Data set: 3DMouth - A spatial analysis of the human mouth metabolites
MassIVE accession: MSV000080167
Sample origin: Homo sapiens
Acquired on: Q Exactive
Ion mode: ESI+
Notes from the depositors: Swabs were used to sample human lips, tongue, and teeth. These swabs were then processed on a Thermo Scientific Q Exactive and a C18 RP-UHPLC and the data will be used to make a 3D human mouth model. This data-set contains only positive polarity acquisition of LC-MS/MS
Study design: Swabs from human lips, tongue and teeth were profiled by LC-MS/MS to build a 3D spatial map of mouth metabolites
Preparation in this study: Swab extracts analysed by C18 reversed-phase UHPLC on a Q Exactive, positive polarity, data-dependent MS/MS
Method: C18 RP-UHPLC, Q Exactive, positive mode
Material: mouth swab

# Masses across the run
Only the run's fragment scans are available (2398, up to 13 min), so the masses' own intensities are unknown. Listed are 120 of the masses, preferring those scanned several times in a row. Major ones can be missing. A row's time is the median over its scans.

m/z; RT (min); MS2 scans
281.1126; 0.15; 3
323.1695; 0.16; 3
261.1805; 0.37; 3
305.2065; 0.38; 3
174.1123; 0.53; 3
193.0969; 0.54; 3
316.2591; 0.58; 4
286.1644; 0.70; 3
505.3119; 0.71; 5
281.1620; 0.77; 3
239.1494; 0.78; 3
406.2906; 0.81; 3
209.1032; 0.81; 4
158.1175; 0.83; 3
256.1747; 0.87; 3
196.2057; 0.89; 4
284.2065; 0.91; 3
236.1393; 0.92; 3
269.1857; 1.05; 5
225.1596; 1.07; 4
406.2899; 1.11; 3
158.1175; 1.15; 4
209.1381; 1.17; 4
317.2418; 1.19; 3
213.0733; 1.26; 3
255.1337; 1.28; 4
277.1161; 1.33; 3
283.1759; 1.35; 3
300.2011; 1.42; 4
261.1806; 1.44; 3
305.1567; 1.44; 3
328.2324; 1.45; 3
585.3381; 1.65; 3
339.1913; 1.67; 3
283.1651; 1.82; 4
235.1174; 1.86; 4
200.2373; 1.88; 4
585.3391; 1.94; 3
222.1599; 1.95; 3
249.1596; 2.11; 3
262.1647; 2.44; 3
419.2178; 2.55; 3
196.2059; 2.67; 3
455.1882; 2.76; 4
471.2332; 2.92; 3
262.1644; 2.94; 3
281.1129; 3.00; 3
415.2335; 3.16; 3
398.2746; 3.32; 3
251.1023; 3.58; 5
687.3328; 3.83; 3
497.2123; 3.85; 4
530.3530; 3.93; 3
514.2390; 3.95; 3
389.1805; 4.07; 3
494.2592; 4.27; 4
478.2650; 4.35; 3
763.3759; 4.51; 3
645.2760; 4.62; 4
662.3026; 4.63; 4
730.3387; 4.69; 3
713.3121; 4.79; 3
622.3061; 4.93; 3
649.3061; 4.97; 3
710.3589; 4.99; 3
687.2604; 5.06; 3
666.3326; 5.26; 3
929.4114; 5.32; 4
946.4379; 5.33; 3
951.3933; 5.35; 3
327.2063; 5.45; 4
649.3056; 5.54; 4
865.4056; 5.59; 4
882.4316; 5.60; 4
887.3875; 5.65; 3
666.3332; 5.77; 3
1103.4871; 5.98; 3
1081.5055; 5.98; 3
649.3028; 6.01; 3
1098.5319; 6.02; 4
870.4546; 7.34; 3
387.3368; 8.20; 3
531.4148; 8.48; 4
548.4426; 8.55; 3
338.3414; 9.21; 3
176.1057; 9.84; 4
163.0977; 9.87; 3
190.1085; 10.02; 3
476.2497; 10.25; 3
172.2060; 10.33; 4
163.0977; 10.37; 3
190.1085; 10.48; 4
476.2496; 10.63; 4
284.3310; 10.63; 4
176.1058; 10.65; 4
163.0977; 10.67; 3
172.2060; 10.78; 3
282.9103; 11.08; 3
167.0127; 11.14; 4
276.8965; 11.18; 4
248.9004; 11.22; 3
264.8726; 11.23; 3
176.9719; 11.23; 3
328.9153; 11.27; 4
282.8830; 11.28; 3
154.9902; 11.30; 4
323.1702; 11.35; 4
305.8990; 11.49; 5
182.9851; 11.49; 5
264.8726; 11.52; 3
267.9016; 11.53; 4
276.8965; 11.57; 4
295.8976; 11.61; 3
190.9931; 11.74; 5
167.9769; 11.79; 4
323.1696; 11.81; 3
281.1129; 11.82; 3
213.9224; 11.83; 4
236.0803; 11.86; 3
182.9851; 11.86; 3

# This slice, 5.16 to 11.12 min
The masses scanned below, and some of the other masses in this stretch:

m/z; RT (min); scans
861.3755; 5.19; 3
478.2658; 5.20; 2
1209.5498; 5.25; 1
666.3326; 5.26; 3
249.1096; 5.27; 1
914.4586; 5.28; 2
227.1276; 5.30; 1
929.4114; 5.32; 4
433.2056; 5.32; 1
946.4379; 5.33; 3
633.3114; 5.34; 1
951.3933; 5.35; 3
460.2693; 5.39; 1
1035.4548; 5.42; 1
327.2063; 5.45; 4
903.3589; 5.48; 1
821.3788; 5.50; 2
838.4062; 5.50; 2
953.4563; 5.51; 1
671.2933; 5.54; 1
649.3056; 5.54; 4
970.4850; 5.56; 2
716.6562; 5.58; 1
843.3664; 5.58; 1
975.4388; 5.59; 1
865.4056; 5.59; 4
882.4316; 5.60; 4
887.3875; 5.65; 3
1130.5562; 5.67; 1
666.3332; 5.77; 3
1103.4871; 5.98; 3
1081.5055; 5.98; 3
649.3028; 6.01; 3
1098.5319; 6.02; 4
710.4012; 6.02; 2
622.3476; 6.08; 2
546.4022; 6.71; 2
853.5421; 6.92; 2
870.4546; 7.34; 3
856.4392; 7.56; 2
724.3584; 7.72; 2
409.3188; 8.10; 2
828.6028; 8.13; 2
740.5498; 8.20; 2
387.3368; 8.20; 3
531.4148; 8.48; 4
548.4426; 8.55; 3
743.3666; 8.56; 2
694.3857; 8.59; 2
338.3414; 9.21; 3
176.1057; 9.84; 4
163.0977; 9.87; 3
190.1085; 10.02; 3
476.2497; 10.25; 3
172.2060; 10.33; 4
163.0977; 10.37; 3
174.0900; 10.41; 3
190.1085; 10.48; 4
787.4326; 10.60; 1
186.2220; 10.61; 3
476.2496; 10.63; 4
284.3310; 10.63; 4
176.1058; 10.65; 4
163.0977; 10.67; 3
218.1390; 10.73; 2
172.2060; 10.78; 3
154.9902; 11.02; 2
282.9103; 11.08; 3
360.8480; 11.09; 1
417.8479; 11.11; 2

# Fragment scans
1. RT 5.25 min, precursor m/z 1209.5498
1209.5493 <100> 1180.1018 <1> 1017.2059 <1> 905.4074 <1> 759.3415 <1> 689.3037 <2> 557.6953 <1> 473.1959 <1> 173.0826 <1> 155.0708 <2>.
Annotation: Best ion formula, uncertain: C56H89O28+. This ion alone may not settle the call.

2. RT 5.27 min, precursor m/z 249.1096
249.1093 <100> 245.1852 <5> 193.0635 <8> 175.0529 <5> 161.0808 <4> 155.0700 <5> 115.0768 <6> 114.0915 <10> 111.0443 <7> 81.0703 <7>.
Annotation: Likely formula C12H18O4 ([M+Na]+, ion C12H18NaO4+).
Fragment ions:
- 81.0703: C6H9+
- 111.0443: C6H7O2+
- 115.0768: C6H11O2+
- 161.0808: C7H13O4+ loss of C5H5Na
- 249.1093: C12H18NaO4+ (precursor)

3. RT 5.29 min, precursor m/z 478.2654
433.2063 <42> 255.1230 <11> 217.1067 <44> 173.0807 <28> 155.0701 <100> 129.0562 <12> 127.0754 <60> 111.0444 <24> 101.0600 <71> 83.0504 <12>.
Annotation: Neutral losses: C2H7N to 433.2063. Fragments with one fitting formula: 83.0504 C5H7O+. No formula scored well. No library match.

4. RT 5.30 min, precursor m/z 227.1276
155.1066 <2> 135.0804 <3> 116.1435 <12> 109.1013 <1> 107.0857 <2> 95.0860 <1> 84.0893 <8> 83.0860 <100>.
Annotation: Comes out with scan 2, and together they fit one molecule, C12H18O4, as [M+Na]+ there and [M+H]+ here. Tentatively 1,6-Bis(acryloyloxy)hexane, C=CC(=O)OCCCCCCOC(=O)C=C (C12H18O4, [M+H]+).
Possible structures for C12H18O4 [M+H]+ (probability):
- 1,6-Bis(acryloyloxy)hexane, C=CC(=O)OCCCCCCOC(=O)C=C: 0.62
- other: 0.38
Fragment ions:
- 83.0860: C6H11+

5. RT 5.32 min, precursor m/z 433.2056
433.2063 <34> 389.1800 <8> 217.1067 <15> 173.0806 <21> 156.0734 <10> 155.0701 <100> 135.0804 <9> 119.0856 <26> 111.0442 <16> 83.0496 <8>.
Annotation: Tentatively 1,4,7,14,17,20-hexaoxacyclohexacosane-8,13,21,26-tetrone, O=C1CCCCC(=O)OCCOCCOC(=O)CCCCC(=O)OCCOCCO1 (C20H32O10, [M+H]+). Likely class: Carboxylic acids and derivatives.
Possible structures for C20H32O10 [M+H]+ (probability):
- 1,4,7,14,17,20-hexaoxacyclohexacosane-8,13,21,26-tetrone, O=C1CCCCC(=O)OCCOCCOC(=O)CCCCC(=O)OCCOCCO1: 0.65
- other: 0.35
Fragment ions:
- 83.0496: C5H7O+
- 111.0442: C6H7O2+
- 119.0856: C9H11+
- 135.0804: C9H11O+
- 173.0806: C8H13O4+
- 217.1067: C10H17O5+
- 389.1800: C18H29O9+ loss of C2H4O
- 433.2063: C20H33O10+ (precursor)

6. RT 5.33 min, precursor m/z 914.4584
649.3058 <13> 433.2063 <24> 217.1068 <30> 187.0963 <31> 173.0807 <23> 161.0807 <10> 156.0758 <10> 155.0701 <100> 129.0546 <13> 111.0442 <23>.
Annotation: Likely formula C41H68O21 ([M+NH4]+, ion C41H72NO21+).
Fragment ions:
- 111.0442: C6H7O2+
- 129.0546: C6H9O3+
- 161.0807: C7H13O4+
- 173.0807: C8H13O4+
- 187.0963: C9H15O4+
- 217.1068: C10H17O5+
- 433.2063: C20H33O10+
- 649.3058: C30H49O15+

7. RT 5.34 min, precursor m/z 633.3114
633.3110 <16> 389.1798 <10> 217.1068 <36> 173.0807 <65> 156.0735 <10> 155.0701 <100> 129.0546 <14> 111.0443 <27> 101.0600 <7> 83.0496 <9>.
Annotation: Best ion formula, uncertain: C30H49O14+.
Fragment ions:
- 83.0496: C5H7O+
- 101.0600: C5H9O2+
- 111.0443: C6H7O2+
- 129.0546: C6H9O3+
- 173.0807: C8H13O4+
- 217.1068: C10H17O5+
- 389.1798: C18H29O9+
- 633.3110: C30H49O14+ (precursor)

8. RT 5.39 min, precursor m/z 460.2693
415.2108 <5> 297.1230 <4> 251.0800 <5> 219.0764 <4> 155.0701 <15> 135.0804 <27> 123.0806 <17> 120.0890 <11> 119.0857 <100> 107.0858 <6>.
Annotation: Best ion formula, uncertain: C26H38NO6+. A better scan would help confirm this.
Fragment ions:
- 107.0858: C8H11+
- 119.0857: C9H11+
- 123.0806: C8H11O+
- 135.0804: C9H11O+
- 415.2108: C24H31O6+ loss of C2H7N

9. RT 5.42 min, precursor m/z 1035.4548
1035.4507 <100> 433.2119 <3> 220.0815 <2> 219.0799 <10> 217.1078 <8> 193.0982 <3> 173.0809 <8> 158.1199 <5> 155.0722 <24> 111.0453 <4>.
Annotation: Fragments with one fitting formula: 111.0453 C6H7O2+. No formula scored well. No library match.

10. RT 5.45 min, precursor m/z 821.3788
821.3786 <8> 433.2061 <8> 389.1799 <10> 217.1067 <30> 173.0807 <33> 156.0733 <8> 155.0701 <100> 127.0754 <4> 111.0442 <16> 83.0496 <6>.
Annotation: Best ion formula, uncertain: C38H61O19+.
Possible structures for C38H60O19 [M+H]+ (probability):
- O=C1CCCCC(=O)OCCOCCOC(=O)CCCCC(=O)OCCOC(=O)CCCCC(=O)OCCOCCOC(=O)CCCCC(=O)OCCOCCO1 (in silico): 0.18
- other: 0.82
Fragment ions:
- 83.0496: C5H7O+
- 111.0442: C6H7O2+
- 127.0754: C7H11O2+
- 173.0807: C8H13O4+
- 217.1067: C10H17O5+
- 389.1799: C18H29O9+
- 433.2061: C20H33O10+
- 821.3786: C38H61O19+ (precursor)

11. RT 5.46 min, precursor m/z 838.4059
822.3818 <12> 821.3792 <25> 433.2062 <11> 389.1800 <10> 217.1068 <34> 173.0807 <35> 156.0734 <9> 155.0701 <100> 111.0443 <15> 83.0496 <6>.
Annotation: Likely formula C38H60O19 ([M+NH4]+, ion C38H64NO19+).
Fragment ions:
- 83.0496: C5H7O+
- 111.0443: C6H7O2+
- 173.0807: C8H13O4+
- 217.1068: C10H17O5+
- 389.1800: C18H29O9+
- 433.2062: C20H33O10+
- 821.3792: C38H61O19+ loss of NH3

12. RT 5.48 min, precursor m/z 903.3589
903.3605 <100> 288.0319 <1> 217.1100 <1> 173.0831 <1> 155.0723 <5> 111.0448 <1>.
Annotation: Best ion formula, uncertain: C40H64KO20+. This ion alone may not settle the call.

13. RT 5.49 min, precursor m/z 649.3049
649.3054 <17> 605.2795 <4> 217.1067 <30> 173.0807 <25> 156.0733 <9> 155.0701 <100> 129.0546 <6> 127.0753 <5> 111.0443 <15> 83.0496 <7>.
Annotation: Best ion formula, uncertain: C30H49O15+.
Possible structures for C30H48O15 [M+H]+ (probability):
- O=C1CCCCC(=O)OCCOCCOC(=O)CCCCC(=O)OCCOCCOC(=O)CCCCC(=O)OCCOCCO1 (in silico): 0.22
- other: 0.78
Fragment ions:
- 83.0496: C5H7O+
- 111.0443: C6H7O2+
- 127.0753: C7H11O2+
- 129.0546: C6H9O3+
- 173.0807: C8H13O4+
- 217.1067: C10H17O5+
- 605.2795: C28H45O14+ loss of C2H4O
- 649.3054: C30H49O15+ (precursor)

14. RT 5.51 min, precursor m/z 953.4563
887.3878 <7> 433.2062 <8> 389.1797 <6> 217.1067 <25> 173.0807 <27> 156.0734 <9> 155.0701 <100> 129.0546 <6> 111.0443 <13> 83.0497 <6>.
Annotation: Best ion formula, uncertain: C44H73O22+. This ion alone may not settle the call.
Fragment ions:
- 83.0497: C5H7O+
- 111.0443: C6H7O2+
- 129.0546: C6H9O3+
- 173.0807: C8H13O4+
- 217.1067: C10H17O5+
- 389.1797: C18H29O9+
- 433.2062: C20H33O10+
- 887.3878: C42H63O20+

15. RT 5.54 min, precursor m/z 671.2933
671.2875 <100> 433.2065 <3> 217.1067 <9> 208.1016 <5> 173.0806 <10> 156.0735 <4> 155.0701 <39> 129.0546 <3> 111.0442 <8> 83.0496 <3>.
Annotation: Likely formula C30H48O15 ([M+Na]+, ion C30H48NaO15+). Likely class: Carboxylic acids and derivatives. This ion alone may not settle the call.
Fragment ions:
- 83.0496: C5H7O+
- 111.0442: C6H7O2+
- 129.0546: C6H9O3+
- 173.0806: C8H13O4+
- 671.2875: C30H48NaO15+ (precursor)

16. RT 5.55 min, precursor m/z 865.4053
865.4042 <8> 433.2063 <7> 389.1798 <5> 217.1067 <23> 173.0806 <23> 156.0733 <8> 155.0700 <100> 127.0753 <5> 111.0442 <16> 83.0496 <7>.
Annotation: Best ion formula, uncertain: C40H65O20+.
Fragment ions:
- 83.0496: C5H7O+
- 111.0442: C6H7O2+
- 127.0753: C7H11O2+
- 173.0806: C8H13O4+
- 217.1067: C10H17O5+
- 389.1798: C18H29O9+
- 433.2063: C20H33O10+
- 865.4042: C40H65O20+ (precursor)

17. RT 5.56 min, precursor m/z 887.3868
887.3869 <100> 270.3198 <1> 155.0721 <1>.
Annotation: Best ion formula, uncertain: C40H64NaO20+. A better scan would help confirm this.

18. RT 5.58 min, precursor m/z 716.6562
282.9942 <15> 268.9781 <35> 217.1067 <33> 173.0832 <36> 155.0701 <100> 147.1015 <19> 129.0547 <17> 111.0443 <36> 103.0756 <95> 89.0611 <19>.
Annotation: Best ion formula, uncertain: C46H86NO4+. The call may need more than this one scan.
Fragment ions:
- 103.0756: C5H11O2+
- 111.0443: C6H7O2+
- 129.0547: C6H9O3+
- 147.1015: C7H15O3+

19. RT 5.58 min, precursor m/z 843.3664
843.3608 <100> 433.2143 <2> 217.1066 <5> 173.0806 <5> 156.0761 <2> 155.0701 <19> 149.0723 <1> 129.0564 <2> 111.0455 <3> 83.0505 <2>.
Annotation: Elutes with scan 11, and together they fit one molecule, C38H60O19, as [M+NH4]+ there and [M+Na]+ here. The ion is then C38H60NaO19+.
Fragment ions:
- 83.0505: C5H7O+
- 111.0455: C6H7O2+
- 129.0564: C6H9O3+
- 173.0806: C8H13O4+
- 843.3608: C38H60NaO19+ (precursor)

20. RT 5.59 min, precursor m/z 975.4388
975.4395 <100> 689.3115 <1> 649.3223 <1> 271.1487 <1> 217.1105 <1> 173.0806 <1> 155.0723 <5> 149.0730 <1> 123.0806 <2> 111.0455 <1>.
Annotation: Best ion formula, uncertain: C44H72NaO22+. This ion alone may not settle the call.
Fragment ions:
- 111.0455: C6H7O2+
- 123.0806: C8H11O+
- 173.0806: C8H13O4+
- 975.4395: C44H72NaO22+ (precursor)

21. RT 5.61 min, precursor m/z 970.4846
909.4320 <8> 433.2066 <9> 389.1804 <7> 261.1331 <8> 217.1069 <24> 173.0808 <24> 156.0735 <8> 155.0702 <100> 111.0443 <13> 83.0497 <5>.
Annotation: Best ion formula, uncertain: C44H76NO22+.
Fragment ions:
- 83.0497: C5H7O+
- 111.0443: C6H7O2+
- 173.0808: C8H13O4+
- 217.1069: C10H17O5+
- 261.1331: C12H21O6+
- 389.1804: C18H29O9+
- 433.2066: C20H33O10+
- 909.4320: C42H69O21+ loss of C2H7NO

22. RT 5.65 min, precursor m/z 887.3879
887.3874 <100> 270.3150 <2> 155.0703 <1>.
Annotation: Composition C40H64NaO20+; not identified further. This ion alone may not settle the call.

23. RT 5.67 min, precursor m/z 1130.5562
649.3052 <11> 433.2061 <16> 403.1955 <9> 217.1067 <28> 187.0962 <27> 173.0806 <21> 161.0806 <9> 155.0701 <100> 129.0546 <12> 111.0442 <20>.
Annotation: Best ion formula, uncertain: C51H88NO26+.
Fragment ions:
- 111.0442: C6H7O2+
- 129.0546: C6H9O3+
- 161.0806: C7H13O4+
- 173.0806: C8H13O4+
- 187.0962: C9H15O4+
- 217.1067: C10H17O5+
- 403.1955: C19H31O9+
- 433.2061: C20H33O10+
- 649.3052: C30H49O15+

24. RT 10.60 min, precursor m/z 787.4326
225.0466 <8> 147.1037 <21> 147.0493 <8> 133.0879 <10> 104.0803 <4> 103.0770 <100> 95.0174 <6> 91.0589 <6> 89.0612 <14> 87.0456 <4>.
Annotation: Fragments with one fitting formula: 103.0770 C5H11O2+, 89.0612 C4H9O2+. No formula scored well. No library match.

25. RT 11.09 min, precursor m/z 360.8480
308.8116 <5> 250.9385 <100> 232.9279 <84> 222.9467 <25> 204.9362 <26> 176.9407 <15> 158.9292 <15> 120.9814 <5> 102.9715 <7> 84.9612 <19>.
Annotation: Likely inorganic or metal-containing ion.

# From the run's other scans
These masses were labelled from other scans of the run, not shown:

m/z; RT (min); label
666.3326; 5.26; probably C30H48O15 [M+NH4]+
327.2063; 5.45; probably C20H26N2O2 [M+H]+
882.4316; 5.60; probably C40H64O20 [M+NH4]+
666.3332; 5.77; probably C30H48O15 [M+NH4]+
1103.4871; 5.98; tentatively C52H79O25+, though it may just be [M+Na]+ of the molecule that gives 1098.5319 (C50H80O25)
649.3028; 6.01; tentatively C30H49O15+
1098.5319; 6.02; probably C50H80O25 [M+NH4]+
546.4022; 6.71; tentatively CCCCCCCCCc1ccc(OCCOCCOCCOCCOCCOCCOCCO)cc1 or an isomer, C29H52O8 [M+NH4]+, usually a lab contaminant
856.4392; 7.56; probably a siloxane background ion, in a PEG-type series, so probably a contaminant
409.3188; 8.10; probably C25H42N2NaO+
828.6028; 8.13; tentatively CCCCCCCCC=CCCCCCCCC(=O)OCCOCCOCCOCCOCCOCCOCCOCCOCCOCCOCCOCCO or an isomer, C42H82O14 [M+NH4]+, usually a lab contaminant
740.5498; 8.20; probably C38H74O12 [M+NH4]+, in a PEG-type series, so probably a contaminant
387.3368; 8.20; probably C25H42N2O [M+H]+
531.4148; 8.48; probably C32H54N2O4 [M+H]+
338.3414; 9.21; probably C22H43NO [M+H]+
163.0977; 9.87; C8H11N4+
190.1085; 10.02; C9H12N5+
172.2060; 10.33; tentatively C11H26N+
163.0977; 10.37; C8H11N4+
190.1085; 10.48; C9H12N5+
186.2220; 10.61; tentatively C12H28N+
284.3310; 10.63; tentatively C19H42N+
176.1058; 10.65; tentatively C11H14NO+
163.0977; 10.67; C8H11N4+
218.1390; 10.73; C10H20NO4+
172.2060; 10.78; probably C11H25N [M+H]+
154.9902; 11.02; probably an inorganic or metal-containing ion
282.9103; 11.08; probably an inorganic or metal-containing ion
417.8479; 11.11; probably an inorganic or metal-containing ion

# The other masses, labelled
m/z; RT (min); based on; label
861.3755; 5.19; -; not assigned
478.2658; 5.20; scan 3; not assigned
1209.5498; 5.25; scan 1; tentatively C56H89O28+
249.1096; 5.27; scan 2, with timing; probably [M+Na]+ of the molecule that gives 227.1276 (tentatively 1,6-Bis(acryloyloxy)hexane), usually a lab contaminant
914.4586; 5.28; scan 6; probably C41H68O21 [M+NH4]+
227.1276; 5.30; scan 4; tentatively 1,6-Bis(acryloyloxy)hexane, C12H18O4 [M+H]+, usually a lab contaminant
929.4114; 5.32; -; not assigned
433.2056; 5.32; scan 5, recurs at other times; tentatively 1,4,7,14,17,20-hexaoxacyclohexacosane-8,13,21,26-tetrone, C20H32O10 [M+H]+, usually a lab contaminant (perhaps background, or a peak's tail)
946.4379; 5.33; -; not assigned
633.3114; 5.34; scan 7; tentatively C30H49O14+
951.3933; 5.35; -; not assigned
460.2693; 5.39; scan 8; tentatively C26H38NO6+
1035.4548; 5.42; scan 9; not assigned
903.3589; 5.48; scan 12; tentatively C40H64KO20+
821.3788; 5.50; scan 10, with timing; probably [M+H]+ of the molecule that gives 838.4062 (C38H60O19)
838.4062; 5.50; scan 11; probably C38H60O19 [M+NH4]+
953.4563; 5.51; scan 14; tentatively C44H73O22+
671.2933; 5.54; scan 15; probably C30H48O15 [M+Na]+
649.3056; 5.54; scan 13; tentatively C30H49O15+
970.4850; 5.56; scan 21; tentatively C44H76NO22+
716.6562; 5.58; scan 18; tentatively C46H86NO4+
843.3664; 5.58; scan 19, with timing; probably [M+Na]+ of the molecule that gives 838.4062 (C38H60O19)
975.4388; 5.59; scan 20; tentatively C44H72NaO22+
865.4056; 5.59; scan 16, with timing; probably [M+H]+ of the molecule that gives 882.4316 (C40H64O20)
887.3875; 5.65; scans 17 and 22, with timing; probably [M+Na]+ of the molecule that gives 882.4316 (C40H64O20)
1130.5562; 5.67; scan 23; tentatively C51H88NO26+
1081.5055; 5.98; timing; probably [M+H]+ of the molecule that gives 1098.5319 (C50H80O25)
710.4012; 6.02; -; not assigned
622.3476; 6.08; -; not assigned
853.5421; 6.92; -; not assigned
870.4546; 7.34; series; probably a PEG-type polymer or detergent, one of a series 44.026 Da apart in neutral mass
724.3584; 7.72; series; probably a PEG-type polymer or detergent, one of a series 44.026 Da apart in neutral mass
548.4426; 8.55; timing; probably [M+NH4]+ of the molecule that gives 531.4148 (C32H54N2O4)
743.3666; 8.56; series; probably a PEG-type polymer or detergent, one of a series 44.026 Da apart in neutral mass
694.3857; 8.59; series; probably a PEG-type polymer or detergent, one of a series 44.026 Da apart in neutral mass
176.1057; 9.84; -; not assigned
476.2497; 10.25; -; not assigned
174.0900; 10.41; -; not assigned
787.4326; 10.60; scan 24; not assigned
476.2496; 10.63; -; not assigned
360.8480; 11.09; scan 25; probably an inorganic or metal-containing ion

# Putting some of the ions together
- At 5.30 min, 2 masses probably come from one molecule, tentatively 1,6-Bis(acryloyloxy)hexane (C12H18O4), usually a lab contaminant: 227.1276 [M+H]+ and 249.1096 [M+Na]+.
- At 5.50 min, 3 masses probably come from one molecule, C38H60O19: 838.4062 [M+NH4]+, 821.3788 [M+H]+ and 843.3664 [M+Na]+.
- At 5.60 min, 3 masses probably come from one molecule, C40H64O20: 882.4316 [M+NH4]+, 865.4056 [M+H]+ and 887.3875 [M+Na]+.
- At 6.02 min, 2 masses probably come from one molecule, C50H80O25: 1098.5319 [M+NH4]+ and 1081.5055 [M+H]+.
- At 8.48 min, 2 masses probably come from one molecule, C32H54N2O4: 531.4148 [M+H]+ and 548.4426 [M+NH4]+.